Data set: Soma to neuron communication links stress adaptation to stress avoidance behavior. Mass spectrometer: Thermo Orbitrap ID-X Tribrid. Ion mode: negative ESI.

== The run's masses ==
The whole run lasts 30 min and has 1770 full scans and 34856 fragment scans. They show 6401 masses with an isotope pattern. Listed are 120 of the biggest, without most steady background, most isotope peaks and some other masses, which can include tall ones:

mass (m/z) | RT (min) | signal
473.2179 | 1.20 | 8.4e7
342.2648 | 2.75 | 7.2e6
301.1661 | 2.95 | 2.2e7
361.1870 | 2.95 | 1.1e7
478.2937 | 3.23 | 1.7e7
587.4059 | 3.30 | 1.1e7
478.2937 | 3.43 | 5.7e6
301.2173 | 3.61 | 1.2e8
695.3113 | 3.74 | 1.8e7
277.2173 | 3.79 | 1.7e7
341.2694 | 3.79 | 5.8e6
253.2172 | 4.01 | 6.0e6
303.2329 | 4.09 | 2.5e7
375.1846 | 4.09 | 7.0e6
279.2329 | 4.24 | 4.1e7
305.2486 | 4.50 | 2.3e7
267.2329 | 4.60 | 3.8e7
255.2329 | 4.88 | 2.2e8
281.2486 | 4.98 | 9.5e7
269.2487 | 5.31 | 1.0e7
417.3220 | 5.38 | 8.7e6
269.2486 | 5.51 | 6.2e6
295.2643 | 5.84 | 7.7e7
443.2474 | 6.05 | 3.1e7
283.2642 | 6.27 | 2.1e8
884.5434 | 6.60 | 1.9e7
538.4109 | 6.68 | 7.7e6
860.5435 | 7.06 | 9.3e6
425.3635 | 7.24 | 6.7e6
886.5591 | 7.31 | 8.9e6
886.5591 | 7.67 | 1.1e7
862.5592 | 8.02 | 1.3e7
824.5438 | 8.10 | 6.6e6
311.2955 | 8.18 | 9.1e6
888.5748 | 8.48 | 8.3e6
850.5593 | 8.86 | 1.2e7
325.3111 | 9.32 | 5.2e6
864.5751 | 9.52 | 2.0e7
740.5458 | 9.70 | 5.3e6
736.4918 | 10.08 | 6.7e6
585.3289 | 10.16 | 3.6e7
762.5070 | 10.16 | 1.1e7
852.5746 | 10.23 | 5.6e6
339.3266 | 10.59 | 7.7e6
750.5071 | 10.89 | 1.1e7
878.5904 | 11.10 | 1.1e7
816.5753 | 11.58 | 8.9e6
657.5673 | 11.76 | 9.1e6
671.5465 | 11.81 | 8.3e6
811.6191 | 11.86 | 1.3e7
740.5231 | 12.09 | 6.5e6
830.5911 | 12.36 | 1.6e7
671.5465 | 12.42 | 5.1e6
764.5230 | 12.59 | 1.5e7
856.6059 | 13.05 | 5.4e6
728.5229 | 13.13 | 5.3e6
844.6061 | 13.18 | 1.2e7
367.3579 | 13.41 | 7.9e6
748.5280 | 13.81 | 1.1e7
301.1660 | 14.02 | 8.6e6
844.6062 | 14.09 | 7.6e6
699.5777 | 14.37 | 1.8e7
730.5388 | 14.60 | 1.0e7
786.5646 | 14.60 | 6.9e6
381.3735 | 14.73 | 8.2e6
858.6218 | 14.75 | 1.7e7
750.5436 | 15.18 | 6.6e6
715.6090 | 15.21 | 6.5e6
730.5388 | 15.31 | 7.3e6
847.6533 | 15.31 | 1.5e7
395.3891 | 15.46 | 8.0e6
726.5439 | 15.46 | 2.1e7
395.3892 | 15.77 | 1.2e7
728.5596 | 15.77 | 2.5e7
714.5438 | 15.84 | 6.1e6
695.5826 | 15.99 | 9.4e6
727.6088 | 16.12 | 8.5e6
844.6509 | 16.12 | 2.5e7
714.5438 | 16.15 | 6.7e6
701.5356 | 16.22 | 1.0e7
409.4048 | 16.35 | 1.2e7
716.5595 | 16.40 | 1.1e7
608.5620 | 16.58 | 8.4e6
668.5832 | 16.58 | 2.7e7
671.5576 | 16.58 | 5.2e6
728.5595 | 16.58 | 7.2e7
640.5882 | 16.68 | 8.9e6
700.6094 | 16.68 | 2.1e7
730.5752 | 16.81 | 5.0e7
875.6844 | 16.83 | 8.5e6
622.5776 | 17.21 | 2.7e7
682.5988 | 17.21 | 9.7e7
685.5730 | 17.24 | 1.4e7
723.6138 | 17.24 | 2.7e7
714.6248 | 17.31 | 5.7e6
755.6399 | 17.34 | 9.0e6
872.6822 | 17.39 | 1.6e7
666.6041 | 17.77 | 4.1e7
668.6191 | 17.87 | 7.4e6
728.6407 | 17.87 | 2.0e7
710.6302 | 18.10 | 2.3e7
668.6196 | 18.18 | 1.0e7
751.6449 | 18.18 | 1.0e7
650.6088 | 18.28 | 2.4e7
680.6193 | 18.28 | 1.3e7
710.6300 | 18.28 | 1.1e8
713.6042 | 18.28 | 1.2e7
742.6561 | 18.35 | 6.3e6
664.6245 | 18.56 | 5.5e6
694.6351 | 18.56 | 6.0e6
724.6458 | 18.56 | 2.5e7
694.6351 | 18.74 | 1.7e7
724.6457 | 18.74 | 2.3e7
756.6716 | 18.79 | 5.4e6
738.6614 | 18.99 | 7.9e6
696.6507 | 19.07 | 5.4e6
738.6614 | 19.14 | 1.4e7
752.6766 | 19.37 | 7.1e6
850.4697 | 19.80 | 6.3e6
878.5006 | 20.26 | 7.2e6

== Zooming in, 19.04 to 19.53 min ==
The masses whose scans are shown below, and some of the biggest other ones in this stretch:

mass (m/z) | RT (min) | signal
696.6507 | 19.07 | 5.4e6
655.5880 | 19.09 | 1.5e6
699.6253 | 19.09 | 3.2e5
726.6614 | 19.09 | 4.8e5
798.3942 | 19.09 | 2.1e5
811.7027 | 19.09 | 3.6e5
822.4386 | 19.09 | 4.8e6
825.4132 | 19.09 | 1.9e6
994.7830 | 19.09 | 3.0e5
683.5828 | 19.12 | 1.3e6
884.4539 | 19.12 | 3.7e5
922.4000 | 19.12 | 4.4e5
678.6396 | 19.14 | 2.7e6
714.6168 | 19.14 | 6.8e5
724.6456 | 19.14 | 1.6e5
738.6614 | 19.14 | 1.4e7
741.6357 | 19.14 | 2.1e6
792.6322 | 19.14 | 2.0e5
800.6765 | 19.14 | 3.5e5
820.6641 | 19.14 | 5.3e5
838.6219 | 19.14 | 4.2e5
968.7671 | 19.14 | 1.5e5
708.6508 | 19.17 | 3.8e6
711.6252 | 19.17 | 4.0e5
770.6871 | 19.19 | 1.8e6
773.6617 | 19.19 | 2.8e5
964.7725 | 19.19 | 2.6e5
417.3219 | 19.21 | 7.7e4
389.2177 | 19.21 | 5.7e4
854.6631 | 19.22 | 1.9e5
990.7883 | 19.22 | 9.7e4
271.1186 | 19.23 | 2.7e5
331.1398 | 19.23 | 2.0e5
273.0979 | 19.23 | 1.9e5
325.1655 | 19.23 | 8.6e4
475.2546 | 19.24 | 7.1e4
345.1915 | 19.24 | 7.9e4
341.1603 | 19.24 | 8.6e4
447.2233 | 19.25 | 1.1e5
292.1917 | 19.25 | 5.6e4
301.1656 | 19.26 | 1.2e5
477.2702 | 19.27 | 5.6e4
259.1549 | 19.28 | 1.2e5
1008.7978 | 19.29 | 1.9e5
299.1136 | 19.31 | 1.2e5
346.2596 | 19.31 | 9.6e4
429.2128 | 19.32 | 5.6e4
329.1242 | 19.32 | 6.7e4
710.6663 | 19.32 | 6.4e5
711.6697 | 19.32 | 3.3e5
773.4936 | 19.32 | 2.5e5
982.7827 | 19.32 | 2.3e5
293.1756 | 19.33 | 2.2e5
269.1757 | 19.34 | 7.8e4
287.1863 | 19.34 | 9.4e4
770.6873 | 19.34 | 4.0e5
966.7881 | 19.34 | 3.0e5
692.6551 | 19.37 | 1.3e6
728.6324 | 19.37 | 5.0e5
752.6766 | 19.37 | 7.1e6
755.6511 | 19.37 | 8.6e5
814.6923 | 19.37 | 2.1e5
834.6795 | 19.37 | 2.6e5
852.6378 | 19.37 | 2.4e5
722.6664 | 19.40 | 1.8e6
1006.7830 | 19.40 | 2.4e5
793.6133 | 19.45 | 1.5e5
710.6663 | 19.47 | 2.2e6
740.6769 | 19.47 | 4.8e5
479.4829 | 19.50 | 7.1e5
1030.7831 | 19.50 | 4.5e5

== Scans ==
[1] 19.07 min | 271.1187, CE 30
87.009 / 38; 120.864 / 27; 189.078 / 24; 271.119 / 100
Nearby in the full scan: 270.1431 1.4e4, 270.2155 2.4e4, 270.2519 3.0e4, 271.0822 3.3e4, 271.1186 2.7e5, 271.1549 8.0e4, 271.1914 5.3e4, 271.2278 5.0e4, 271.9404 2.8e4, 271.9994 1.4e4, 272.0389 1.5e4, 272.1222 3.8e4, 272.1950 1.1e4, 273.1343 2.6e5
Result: The ion is C13H19O6-. This scan alone may not settle the call.

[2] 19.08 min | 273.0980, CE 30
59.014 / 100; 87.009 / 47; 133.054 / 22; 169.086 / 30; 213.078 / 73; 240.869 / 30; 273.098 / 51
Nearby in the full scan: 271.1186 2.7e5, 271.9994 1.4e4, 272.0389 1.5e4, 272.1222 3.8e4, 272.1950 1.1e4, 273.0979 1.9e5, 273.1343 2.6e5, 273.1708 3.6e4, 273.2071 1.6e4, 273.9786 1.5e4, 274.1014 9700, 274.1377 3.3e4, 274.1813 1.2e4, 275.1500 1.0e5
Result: The ion is C12H17O7-. Confidence 0.99.
Peak formulas, by exact mass: m/z 273.098 precursor; m/z 213.078 C10H13O5- (C2H4O2 lost); m/z 169.086 C9H13O3-; m/z 87.009 C3H3O3-; m/z 59.014 C2H3O2-

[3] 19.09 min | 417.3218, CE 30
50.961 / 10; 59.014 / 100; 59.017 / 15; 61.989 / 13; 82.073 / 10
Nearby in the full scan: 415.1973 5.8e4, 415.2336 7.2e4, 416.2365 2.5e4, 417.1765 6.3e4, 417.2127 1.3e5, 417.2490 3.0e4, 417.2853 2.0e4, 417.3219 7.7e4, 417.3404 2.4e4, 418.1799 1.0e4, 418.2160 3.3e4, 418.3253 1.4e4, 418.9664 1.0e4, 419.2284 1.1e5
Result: The ion is C23H45O6-. Confidence 0.96.
Peak formulas, by exact mass: m/z 59.014 C2H3O2-

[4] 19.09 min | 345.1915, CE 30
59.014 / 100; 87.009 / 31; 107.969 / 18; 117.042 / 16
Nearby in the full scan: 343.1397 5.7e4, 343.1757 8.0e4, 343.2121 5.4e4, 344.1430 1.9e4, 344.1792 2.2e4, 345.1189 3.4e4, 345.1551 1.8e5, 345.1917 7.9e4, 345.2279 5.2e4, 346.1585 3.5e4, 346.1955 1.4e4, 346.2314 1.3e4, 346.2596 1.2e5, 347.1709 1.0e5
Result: The ion is C17H29O7-. Confidence 0.94.
Peak formulas, by exact mass: m/z 87.009 C3H3O3-; m/z 59.014 C2H3O2-

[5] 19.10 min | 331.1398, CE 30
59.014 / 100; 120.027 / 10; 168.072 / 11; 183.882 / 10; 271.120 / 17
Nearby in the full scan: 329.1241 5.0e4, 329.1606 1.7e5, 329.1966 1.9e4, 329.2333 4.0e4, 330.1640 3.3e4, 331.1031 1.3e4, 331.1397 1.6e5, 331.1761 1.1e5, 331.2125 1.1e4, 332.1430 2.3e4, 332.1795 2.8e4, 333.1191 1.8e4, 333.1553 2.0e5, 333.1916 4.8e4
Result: The ion is C15H23O8-. Confidence 0.94.
Peak formulas, by exact mass: m/z 271.120 C13H19O6- (C2H4O2 lost); m/z 59.014 C2H3O2-

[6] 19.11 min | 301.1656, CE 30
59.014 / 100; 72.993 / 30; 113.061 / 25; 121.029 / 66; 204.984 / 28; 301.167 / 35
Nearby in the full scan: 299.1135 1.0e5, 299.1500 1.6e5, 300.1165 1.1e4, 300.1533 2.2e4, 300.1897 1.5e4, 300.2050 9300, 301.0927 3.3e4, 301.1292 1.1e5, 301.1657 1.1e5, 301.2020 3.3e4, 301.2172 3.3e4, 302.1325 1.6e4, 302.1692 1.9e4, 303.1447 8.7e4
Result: The ion is C15H25O6-. Confidence 0.92.
Peak formulas, by exact mass: m/z 301.167 precursor; m/z 121.029 C7H5O2-; m/z 113.061 C6H9O2-; m/z 72.993 C2HO3-; m/z 59.014 C2H3O2-

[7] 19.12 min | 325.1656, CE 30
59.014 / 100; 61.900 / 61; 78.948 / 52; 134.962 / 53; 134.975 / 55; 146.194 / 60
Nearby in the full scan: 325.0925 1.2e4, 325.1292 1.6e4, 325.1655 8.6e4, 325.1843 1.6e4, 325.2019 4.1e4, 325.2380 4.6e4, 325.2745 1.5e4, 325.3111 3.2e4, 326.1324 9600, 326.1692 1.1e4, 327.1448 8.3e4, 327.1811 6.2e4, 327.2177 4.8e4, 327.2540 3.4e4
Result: Ion formula probably C17H25O6-. Another ion of the same compound would help confirm this. The spectrum may be mixed.

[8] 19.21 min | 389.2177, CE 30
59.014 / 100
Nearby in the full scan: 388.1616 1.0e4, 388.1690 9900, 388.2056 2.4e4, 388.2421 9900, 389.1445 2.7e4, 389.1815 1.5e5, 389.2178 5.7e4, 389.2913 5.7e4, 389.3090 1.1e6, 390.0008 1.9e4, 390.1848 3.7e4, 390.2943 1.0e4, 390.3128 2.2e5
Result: Ion formula probably C19H33O8-. Confidence 0.88. The spectrum may be mixed.
Peak formulas, by exact mass: m/z 59.014 C2H3O2-

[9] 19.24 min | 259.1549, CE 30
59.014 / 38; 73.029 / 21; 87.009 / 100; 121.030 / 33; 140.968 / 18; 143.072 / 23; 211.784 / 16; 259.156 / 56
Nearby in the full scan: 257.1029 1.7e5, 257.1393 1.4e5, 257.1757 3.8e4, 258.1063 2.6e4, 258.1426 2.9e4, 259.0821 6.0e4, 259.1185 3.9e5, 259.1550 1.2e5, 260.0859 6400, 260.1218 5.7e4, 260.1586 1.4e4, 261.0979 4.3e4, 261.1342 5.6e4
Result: The ion is C13H23O5-. Confidence 1.00.
Peak formulas, by exact mass: m/z 259.156 precursor; m/z 143.072 C7H11O3-; m/z 121.030 C7H5O2-; m/z 87.009 C3H3O3-; m/z 73.029 C3H5O2-; m/z 59.014 C2H3O2-

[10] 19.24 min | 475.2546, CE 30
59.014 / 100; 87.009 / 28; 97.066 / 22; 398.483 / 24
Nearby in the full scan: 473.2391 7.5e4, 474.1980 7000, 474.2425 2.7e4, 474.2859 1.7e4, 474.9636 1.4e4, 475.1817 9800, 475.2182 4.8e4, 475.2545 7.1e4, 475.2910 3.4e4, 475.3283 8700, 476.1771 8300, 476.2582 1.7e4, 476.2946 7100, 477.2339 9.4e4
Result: The ion is C23H39O10-. Another ion of the same compound would help confirm this. Confidence 0.95.
Peak formulas, by exact mass: m/z 97.066 C6H9O-; m/z 87.009 C3H3O3-; m/z 59.014 C2H3O2-

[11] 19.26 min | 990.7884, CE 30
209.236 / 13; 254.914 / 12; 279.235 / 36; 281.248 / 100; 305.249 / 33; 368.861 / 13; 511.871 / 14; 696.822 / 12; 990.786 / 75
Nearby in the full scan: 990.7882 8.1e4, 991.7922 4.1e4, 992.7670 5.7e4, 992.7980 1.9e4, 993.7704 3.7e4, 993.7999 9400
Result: Ion formula probably C59H109NO8P-. This scan alone may not settle the call. Confidence 0.71.
Peak formulas, by exact mass: m/z 990.786 precursor; m/z 305.249 C20H33O2-; m/z 281.248 C18H33O2-

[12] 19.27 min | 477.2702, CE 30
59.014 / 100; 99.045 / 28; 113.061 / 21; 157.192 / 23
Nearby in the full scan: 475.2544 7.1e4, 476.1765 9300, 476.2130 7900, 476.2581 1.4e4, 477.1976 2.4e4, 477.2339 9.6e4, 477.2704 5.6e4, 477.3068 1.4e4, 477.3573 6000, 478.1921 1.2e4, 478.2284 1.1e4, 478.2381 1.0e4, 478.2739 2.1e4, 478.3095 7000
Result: Ion formula probably C23H41O10-. Another ion of the same compound would help confirm this. Confidence 0.87. The spectrum may be mixed.
Peak formulas, by exact mass: m/z 113.061 C6H9O2-; m/z 99.045 C5H7O2-; m/z 59.014 C2H3O2-

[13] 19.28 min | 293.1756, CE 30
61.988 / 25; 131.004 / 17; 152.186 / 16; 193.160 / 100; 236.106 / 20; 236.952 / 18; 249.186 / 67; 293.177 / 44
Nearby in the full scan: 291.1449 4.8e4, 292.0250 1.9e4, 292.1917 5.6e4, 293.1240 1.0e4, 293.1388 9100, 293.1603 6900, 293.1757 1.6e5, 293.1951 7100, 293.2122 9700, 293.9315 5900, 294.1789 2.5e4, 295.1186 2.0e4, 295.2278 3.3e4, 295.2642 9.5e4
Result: The ion is C17H25O4-. Confidence 0.99.
Peak formulas, by exact mass: m/z 293.177 precursor; m/z 249.186 C16H25O2- (CO2 lost); m/z 236.106 C13H16O4-•; m/z 193.160 C13H21O-

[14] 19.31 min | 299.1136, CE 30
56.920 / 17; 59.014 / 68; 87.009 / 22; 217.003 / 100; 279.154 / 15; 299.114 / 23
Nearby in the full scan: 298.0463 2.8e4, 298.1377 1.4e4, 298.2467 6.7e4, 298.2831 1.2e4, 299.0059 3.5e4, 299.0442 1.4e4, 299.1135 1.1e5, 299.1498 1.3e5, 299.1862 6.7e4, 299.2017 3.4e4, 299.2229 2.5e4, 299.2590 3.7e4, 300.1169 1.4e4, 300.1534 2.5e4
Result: Ion formula probably C14H19O7-. This scan alone may not settle the call. The spectrum may be mixed.

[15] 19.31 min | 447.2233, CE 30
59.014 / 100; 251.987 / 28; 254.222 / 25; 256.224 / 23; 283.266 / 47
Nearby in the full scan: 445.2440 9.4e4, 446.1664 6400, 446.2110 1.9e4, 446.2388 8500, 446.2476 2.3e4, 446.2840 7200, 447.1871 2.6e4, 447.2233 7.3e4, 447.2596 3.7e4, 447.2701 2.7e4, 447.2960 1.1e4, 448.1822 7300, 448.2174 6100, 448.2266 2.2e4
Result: Ion formula probably C21H35O10-. This scan alone may not settle the call. The spectrum may be mixed.

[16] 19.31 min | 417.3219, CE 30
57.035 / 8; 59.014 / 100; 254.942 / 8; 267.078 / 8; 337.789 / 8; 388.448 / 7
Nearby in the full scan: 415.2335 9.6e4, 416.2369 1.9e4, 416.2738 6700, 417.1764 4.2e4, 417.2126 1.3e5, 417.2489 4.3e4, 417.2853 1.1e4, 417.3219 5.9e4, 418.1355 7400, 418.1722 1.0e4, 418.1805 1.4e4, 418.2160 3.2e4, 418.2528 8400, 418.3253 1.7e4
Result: Ion formula probably C23H45O6-. Confidence 0.65. The spectrum may be mixed.
Peak formulas, by exact mass: m/z 59.014 C2H3O2-; m/z 57.035 C3H5O-

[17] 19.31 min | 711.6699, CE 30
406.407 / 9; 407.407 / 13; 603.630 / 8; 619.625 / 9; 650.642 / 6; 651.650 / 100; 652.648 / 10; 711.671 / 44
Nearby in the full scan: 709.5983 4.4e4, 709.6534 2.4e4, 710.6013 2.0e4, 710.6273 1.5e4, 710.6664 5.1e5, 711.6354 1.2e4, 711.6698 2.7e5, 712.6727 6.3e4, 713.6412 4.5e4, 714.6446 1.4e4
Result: The ion is C44H88NO5-. The selected precursor is its M+1 isotope peak.

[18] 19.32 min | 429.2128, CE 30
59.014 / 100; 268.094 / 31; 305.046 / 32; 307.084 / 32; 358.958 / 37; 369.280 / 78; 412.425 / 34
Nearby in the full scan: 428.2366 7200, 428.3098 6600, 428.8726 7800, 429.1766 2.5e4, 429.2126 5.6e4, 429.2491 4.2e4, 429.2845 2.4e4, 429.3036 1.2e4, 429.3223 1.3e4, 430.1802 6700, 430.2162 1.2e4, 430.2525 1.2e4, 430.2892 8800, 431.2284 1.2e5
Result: Ion formula probably C21H33O9-. Another ion of the same compound would help confirm this. Some main peaks are unassigned, so the spectrum may be mixed. The spectrum may be mixed.

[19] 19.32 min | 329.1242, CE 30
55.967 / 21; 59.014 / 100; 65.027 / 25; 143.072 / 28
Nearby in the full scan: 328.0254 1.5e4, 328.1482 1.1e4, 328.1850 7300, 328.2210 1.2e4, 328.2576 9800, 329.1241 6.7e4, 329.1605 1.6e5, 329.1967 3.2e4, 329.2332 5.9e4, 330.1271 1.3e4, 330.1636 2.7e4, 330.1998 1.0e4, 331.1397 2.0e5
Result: Ion formula probably C15H21O8-. This scan alone may not settle the call. Confidence 0.89. The spectrum may be mixed.
Peak formulas, by exact mass: m/z 143.072 C7H11O3-; m/z 59.014 C2H3O2-

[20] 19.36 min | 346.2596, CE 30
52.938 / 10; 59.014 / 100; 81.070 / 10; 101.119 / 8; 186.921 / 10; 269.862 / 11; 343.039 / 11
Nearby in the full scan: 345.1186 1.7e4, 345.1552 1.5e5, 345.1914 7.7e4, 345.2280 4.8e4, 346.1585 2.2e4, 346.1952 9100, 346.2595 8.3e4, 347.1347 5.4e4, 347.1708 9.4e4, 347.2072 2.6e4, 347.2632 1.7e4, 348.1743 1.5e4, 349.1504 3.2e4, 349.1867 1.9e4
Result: The ion is C18H36NO5-. Confidence 0.91.
Peak formulas, by exact mass: m/z 81.070 C6H9-; m/z 59.014 C2H3O2-

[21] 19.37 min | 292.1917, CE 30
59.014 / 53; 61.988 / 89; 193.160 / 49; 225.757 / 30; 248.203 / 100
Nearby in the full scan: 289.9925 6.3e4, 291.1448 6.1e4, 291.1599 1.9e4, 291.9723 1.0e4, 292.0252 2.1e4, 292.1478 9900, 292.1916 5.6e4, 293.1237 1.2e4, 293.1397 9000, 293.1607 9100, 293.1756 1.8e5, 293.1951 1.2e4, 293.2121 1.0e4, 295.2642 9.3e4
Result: Ion formula probably C17H26NO3-. Another ion of the same compound would help confirm this. Confidence 0.82.
Peak formulas, by exact mass: m/z 248.203 C16H26NO- (CO2 lost); m/z 193.160 C13H21O- (C4H5NO2 lost); m/z 59.014 C2H3O2-

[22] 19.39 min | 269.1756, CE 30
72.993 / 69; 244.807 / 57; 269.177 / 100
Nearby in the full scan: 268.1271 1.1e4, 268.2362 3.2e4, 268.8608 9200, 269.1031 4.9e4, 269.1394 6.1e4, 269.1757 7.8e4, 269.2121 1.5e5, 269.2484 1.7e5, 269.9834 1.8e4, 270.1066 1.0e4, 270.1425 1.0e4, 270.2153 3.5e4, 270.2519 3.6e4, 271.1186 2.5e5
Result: The ion is C15H25O4-. This scan alone may not settle the call. Confidence 0.96. The spectrum may be mixed.
Peak formulas, by exact mass: m/z 269.177 precursor; m/z 72.993 C2HO3-

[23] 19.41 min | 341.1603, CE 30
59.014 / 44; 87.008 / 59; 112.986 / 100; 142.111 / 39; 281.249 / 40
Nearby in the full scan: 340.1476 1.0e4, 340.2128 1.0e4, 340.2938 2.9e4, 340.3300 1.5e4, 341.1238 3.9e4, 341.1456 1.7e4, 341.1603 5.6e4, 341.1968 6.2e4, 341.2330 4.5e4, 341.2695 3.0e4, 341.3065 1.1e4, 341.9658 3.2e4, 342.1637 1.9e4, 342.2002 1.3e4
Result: Ion formula probably C17H25O7-. Another ion of the same compound would help confirm this. The spectrum may be mixed.

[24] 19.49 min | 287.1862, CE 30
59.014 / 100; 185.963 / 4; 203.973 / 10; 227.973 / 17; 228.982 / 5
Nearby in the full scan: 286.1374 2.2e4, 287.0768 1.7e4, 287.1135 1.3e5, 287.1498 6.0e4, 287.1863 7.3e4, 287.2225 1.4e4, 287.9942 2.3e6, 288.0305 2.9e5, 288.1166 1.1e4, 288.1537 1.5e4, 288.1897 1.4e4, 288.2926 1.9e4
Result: Ion formula probably C15H27O5-. Another ion of the same compound would help confirm this. Confidence 0.70. The spectrum may be mixed.
Peak formulas, by exact mass: m/z 59.014 C2H3O2-

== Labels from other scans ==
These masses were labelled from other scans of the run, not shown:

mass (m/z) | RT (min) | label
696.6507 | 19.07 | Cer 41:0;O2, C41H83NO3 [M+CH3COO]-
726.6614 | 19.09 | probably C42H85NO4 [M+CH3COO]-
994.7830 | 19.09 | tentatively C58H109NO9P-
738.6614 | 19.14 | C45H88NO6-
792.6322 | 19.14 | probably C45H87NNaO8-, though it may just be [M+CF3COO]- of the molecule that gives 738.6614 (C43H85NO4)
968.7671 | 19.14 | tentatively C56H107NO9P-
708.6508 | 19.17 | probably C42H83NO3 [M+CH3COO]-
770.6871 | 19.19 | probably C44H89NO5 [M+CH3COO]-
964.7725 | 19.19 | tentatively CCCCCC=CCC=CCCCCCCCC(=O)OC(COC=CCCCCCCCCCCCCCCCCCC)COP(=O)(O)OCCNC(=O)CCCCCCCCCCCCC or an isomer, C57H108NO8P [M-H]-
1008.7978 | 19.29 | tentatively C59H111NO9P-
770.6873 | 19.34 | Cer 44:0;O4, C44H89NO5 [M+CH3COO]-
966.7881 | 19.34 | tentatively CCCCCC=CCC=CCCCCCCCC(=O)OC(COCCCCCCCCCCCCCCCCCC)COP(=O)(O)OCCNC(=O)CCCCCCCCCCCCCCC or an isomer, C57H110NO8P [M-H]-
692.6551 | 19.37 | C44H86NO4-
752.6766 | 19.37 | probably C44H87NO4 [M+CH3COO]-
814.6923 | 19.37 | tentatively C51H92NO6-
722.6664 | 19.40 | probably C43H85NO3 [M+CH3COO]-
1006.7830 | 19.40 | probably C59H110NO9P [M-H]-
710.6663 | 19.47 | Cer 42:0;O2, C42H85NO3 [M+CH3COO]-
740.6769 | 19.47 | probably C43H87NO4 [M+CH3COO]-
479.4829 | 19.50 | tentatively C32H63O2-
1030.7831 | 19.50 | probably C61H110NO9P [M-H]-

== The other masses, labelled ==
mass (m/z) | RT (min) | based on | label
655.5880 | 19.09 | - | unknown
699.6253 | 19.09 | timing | probably [M+NO3]- of the molecule that gives 696.6507 (Cer 41:0;O2)
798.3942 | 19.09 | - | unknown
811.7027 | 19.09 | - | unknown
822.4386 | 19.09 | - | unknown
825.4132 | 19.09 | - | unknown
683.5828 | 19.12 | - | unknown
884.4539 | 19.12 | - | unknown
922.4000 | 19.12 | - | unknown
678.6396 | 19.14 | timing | probably [M-H]- of the molecule that gives 738.6614 (C43H85NO4)
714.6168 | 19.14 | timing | probably [M+Cl]- of the molecule that gives 738.6614 (C43H85NO4)
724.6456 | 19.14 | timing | probably [M+HCOO]- of the molecule that gives 738.6614 (C43H85NO4)
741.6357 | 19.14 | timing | probably [M+NO3]- of the molecule that gives 738.6614 (C43H85NO4)
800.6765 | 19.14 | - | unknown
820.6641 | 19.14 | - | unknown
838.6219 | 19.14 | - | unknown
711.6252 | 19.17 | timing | probably [M+NO3]- of the molecule that gives 708.6508 (C42H83NO3)
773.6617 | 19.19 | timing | probably [M+NO3]- of the molecule that gives 770.6871 (C44H89NO5)
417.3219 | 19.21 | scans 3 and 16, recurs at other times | C23H45O6- (perhaps background, or a peak's tail)
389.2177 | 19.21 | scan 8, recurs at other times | tentatively C19H33O8- (the spectrum may be mixed) (perhaps background, or a peak's tail)
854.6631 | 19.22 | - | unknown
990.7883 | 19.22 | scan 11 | tentatively C59H109NO8P-
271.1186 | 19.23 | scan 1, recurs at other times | probably C13H19O6- (perhaps background, or a peak's tail)
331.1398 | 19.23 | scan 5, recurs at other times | C15H23O8- (perhaps background, or a peak's tail)
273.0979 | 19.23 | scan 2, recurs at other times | C12H17O7- (perhaps background, or a peak's tail)
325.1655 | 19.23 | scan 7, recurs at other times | tentatively C17H25O6- (the spectrum may be mixed) (perhaps background, or a peak's tail)
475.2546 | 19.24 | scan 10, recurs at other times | probably C23H39O10- (perhaps background, or a peak's tail)
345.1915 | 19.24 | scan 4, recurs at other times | C17H29O7- (perhaps background, or a peak's tail)
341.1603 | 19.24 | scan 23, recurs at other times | tentatively C17H25O7- (the spectrum may be mixed) (perhaps background, or a peak's tail)
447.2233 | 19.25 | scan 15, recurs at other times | tentatively C21H35O10- (the spectrum may be mixed) (perhaps background, or a peak's tail)
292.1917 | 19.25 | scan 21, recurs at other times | tentatively C17H26NO3- (perhaps background, or a peak's tail)
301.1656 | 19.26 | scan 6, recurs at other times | C15H25O6- (perhaps background, or a peak's tail)
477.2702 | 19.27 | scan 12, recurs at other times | tentatively C23H41O10- (the spectrum may be mixed) (perhaps background, or a peak's tail)
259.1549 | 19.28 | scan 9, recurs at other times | C13H23O5- (perhaps background, or a peak's tail)
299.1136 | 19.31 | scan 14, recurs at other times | tentatively C14H19O7- (the spectrum may be mixed) (perhaps background, or a peak's tail)
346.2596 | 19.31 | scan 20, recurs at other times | C18H36NO5- (perhaps background, or a peak's tail)
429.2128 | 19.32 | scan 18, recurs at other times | tentatively C21H33O9- (the spectrum may be mixed) (perhaps background, or a peak's tail)
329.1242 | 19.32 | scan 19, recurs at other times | tentatively C15H21O8- (the spectrum may be mixed) (perhaps background, or a peak's tail)
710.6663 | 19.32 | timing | probably [M-H]- of the molecule that gives 770.6873 (Cer 44:0;O4)
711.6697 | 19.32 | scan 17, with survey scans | probably an isotope peak of 710.6663
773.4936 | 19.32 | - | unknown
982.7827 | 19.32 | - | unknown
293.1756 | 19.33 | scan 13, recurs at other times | C17H25O4- (perhaps background, or a peak's tail)
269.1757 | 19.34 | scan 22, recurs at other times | probably C15H25O4- (the spectrum may be mixed) (perhaps background, or a peak's tail)
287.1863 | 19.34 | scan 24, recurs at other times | tentatively C15H27O5- (the spectrum may be mixed) (perhaps background, or a peak's tail)
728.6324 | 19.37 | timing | probably [M+Cl]- of the molecule that gives 692.6551 (C44H87NO4)
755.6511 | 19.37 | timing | probably [M+NO3]- of the molecule that gives 692.6551 (C44H87NO4)
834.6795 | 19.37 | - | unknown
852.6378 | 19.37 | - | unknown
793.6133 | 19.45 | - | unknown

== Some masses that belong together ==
- At 19.07 min, 2 masses probably come from one molecule, Cer 41:0;O2 (C41H83NO3): 696.6507 [M+CH3COO]- and 699.6253 [M+NO3]-.
- At 19.14 min, 5 masses probably come from one molecule, C43H85NO4: 738.6614 [M+CH3COO]-, 678.6396 [M-H]-, 724.6456 [M+HCOO]-, 714.6168 [M+Cl]- and 741.6357 [M+NO3]-.
- At 19.17 min, 2 masses probably come from one molecule, C42H83NO3: 708.6508 [M+CH3COO]- and 711.6252 [M+NO3]-.
- At 19.19 min, 2 masses probably come from one molecule, C44H89NO5: 770.6871 [M+CH3COO]- and 773.6617 [M+NO3]-.
- At 19.34 min, 2 masses probably come from one molecule, Cer 44:0;O4 (C44H89NO5): 770.6873 [M+CH3COO]- and 710.6663 [M-H]-.
- At 19.37 min, 3 masses probably come from one molecule, C44H87NO4: 692.6551 [M-H]-, 728.6324 [M+Cl]- and 755.6511 [M+NO3]-.